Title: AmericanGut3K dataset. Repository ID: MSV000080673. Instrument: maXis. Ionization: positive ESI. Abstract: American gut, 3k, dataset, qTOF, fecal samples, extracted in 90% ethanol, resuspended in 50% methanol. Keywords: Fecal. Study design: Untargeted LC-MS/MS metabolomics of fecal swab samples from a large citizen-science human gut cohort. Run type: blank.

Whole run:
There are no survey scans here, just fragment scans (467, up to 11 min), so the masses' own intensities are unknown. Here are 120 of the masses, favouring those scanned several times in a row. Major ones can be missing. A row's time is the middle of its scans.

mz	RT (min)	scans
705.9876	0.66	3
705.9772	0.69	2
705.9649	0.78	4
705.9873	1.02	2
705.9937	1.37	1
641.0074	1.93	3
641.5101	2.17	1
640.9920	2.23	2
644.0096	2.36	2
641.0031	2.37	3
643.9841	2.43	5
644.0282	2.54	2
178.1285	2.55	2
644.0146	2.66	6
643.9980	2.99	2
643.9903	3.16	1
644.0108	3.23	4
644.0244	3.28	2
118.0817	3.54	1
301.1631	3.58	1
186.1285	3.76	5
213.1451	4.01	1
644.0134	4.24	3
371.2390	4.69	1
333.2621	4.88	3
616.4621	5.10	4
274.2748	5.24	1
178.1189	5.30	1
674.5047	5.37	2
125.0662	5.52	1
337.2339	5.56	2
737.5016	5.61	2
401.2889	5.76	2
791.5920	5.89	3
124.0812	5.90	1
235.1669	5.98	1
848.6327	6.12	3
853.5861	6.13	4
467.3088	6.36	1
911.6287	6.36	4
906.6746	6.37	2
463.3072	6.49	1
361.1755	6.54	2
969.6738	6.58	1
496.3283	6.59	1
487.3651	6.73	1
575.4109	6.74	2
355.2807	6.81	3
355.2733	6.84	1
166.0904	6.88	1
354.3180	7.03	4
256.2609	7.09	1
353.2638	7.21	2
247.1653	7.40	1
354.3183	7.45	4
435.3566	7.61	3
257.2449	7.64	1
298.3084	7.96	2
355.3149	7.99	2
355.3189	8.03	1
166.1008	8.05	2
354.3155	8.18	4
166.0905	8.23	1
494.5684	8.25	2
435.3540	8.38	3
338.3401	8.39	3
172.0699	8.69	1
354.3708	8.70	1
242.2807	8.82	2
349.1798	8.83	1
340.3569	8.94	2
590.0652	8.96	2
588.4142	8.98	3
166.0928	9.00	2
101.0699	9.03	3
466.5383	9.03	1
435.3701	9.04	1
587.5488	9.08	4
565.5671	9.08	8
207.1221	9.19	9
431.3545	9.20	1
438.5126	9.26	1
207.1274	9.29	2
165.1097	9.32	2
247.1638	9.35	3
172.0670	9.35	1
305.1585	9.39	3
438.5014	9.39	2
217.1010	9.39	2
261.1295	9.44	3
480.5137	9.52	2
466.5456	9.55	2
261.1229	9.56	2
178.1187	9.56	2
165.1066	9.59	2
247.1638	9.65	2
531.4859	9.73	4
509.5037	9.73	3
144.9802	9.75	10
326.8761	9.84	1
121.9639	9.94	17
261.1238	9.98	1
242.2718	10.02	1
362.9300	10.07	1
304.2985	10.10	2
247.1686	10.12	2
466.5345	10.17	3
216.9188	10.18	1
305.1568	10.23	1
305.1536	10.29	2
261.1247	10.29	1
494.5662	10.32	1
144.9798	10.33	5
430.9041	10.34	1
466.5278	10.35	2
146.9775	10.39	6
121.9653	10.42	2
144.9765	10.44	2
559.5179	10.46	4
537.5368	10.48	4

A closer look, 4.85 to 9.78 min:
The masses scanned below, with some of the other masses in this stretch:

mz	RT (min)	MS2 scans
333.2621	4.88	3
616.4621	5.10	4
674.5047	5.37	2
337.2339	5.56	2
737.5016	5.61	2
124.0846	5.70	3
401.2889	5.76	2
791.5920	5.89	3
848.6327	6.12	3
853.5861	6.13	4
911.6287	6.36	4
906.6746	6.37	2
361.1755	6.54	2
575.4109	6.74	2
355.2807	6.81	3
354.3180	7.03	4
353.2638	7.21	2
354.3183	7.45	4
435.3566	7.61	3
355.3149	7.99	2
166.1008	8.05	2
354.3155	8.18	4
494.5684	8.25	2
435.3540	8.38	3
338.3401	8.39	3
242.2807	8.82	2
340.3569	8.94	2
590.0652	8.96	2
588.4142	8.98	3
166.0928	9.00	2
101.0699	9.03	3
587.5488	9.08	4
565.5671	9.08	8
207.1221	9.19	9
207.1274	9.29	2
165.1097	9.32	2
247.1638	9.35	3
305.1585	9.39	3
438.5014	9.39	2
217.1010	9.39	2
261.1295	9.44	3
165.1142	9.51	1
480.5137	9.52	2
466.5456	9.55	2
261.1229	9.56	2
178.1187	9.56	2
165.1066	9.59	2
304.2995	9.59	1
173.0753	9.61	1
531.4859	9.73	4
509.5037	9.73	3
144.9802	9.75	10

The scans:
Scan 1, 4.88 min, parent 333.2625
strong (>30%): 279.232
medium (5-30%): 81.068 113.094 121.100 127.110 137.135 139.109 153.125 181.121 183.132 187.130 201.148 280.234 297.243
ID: Ion formula C18H37O5+; adduct and structure open. A better scan would help confirm this.
Possible structures for C18H36O5 [M+H]+ (probability):
- Isophloionolic acid, O=C(O)CCCCCCCC(O)C(O)CCCCCCCCO 13%
- 9,10,13-trihydroxystearic acid, CCCCCC(O)CCC(O)C(O)CCCCCCCC(=O)O 4%
- 9,10,12-trihydroxyoctadecanoic acid, CCCCCCC(O)CC(O)C(O)CCCCCCCC(=O)O 3%
- other 80%
Annotated peaks:
- 181.121 = C11H17O2+
- 201.148 = C11H21O3+
- 279.232 = C18H31O2+ (3 H2O lost)
- 297.243 = C18H33O3+ (2 H2O lost)

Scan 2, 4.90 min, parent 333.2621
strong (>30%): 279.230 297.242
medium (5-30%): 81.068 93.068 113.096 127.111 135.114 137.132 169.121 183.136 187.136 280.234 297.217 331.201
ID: Ion formula C18H37O5+; adduct and structure open. A better scan would help confirm this.
Annotated peaks:
- 113.096 = C7H13O+
- 127.111 = C8H15O+
- 137.132 = C10H17+
- 169.121 = C10H17O2+
- 183.136 = C11H19O2+
- 279.230 = C18H31O2+ (3 H2O lost)
- 297.242 = C18H33O3+ (2 H2O lost)

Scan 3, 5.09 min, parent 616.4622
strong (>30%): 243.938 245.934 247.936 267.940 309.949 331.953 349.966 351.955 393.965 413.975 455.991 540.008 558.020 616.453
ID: Ion formula probably C30H66NO11+. A better scan would help confirm this. Some main peaks are unassigned, so the spectrum may be mixed.

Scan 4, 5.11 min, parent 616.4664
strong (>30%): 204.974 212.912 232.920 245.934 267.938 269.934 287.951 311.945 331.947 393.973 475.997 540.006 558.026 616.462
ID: Ion formula probably C30H66NO11+. A better scan would help confirm this. Some main peaks are unassigned, so the spectrum may be mixed.

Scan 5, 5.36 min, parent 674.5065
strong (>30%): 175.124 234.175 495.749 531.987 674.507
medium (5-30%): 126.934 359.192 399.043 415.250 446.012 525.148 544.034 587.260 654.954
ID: Ion formula probably C33H72NO12+. A better scan would help confirm this. Some main peaks are unassigned, so the spectrum may be mixed.

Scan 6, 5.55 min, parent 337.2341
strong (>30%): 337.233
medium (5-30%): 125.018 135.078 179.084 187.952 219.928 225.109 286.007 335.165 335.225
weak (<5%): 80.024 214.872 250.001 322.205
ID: Ion formula probably C18H34NaO4+. A better scan would help confirm this.

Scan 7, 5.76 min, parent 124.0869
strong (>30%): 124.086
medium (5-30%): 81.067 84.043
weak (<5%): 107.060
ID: C6H10N3+; most likely C6H9N3 as [M+H]+. No structure assigned.

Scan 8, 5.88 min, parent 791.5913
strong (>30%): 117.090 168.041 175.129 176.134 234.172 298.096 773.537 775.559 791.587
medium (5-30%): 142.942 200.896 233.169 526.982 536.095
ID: Ion formula probably C42H84N2O9P+.

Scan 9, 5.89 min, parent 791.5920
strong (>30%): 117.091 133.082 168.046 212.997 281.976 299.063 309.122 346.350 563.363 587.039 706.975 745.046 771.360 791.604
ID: Ion formula probably C42H84N2O9P+. A better scan would help confirm this.

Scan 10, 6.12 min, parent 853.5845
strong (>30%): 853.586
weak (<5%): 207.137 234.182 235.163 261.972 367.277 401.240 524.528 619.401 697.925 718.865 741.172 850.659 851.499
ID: Ion formula probably C42H86NaO15+. This ion alone may not settle the call.

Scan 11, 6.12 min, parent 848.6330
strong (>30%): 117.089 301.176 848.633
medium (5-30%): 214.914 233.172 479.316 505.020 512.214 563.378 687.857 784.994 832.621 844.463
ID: Ion formula probably C42H90NO15+. A better scan would help confirm this.

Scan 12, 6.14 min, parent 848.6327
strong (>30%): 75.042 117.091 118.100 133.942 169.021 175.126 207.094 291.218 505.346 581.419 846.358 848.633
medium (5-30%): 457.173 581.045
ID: Ion formula probably C42H90NO15+. A better scan would help confirm this.

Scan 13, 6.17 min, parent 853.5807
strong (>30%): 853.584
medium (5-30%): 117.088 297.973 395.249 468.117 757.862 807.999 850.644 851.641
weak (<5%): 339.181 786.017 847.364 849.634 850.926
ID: Ion formula probably C42H86NaO15+. This ion alone may not settle the call.

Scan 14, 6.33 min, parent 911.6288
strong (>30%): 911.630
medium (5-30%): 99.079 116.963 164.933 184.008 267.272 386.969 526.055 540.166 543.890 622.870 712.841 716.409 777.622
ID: Ion formula C45H92NaO16+; adduct and structure open. This ion alone may not settle the call.

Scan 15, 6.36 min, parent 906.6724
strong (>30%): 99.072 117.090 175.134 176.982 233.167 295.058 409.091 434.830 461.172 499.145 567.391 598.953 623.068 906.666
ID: Ion formula probably C45H96NO16+. A better scan would help confirm this. Some main peaks are unassigned, so the spectrum may be mixed.

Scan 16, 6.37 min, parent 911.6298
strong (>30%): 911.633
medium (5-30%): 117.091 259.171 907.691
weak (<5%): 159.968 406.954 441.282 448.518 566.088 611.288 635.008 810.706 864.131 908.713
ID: Ion formula probably C45H92NaO16+. This ion alone may not settle the call.

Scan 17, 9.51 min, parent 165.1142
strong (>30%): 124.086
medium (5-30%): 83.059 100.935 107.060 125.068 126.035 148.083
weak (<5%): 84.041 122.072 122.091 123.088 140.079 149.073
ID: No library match. Formula candidates: C8H13N4+ 0.08. Low-mass fragments fit 107.060 C6H7N2+.

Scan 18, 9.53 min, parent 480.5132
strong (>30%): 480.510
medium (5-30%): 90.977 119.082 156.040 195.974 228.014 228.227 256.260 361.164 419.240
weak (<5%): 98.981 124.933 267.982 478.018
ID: Ion formula probably C32H66NO+.

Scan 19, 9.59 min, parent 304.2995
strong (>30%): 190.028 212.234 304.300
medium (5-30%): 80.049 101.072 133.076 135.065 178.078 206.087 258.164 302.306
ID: Ion formula probably C21H38N+.

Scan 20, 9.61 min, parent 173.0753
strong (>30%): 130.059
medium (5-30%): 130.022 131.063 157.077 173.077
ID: Ion formula probably C6H10N3O3+. The selected precursor is its M+1 isotope peak.

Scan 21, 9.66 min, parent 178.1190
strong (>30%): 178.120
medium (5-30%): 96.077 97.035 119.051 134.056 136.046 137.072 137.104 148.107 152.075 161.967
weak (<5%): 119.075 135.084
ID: Ion formula probably C9H17NNaO+. A better scan would help confirm this.

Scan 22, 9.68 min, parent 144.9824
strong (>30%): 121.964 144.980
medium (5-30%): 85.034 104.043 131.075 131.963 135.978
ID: Ion formula probably C5H2N2NaS+. Some main peaks are unassigned, so the spectrum may be mixed.

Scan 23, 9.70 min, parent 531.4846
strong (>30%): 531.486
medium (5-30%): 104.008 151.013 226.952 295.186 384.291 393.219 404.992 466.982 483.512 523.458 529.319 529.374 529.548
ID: Ion formula probably C32H64N2NaO2+. This ion alone may not settle the call.

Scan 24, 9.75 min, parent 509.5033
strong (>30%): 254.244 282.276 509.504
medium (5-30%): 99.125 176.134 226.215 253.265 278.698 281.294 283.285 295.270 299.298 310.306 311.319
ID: Ion formula C32H65N2O2+; adduct and structure open. A better scan would help confirm this.

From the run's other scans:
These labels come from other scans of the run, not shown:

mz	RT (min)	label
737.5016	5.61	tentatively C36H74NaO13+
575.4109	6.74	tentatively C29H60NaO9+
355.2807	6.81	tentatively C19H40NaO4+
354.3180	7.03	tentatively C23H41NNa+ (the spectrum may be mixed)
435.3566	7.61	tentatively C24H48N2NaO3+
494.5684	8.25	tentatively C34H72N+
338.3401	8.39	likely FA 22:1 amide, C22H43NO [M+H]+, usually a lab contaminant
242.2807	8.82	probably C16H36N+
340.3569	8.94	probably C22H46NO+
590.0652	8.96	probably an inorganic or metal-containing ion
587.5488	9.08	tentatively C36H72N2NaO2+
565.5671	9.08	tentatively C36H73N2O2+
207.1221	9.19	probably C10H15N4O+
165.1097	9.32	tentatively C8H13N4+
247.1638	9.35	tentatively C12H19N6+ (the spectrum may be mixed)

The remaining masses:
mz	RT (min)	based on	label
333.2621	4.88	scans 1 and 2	probably C18H37O5+
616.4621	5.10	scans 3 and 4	tentatively C30H66NO11+ (the spectrum may be mixed)
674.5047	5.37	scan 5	tentatively C33H72NO12+ (the spectrum may be mixed)
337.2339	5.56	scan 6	tentatively C18H34NaO4+
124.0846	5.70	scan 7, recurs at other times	probably C6H9N3 [M+H]+ (perhaps background, or a peak's tail)
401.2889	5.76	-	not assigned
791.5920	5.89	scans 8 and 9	tentatively C42H84N2O9P+
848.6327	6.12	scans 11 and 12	tentatively C42H90NO15+
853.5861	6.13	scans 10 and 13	tentatively C42H86NaO15+
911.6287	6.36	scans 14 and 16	probably C45H92NaO16+
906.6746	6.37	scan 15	tentatively C45H96NO16+ (the spectrum may be mixed)
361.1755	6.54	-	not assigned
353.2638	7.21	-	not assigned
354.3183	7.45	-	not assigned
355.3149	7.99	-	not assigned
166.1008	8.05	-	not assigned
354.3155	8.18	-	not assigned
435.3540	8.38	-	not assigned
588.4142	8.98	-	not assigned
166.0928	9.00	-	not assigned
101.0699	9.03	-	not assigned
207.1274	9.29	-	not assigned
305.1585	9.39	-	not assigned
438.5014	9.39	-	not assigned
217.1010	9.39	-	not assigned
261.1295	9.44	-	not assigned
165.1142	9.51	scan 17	not assigned
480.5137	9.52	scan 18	tentatively C32H66NO+
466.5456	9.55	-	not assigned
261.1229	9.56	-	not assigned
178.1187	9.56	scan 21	tentatively C9H17NNaO+
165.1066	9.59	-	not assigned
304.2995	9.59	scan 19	tentatively C21H38N+
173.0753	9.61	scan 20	perhaps an isotope peak of C6H10N3O3+
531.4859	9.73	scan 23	tentatively C32H64N2NaO2+
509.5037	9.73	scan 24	probably C32H65N2O2+
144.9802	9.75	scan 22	tentatively C5H2N2NaS+ (the spectrum may be mixed)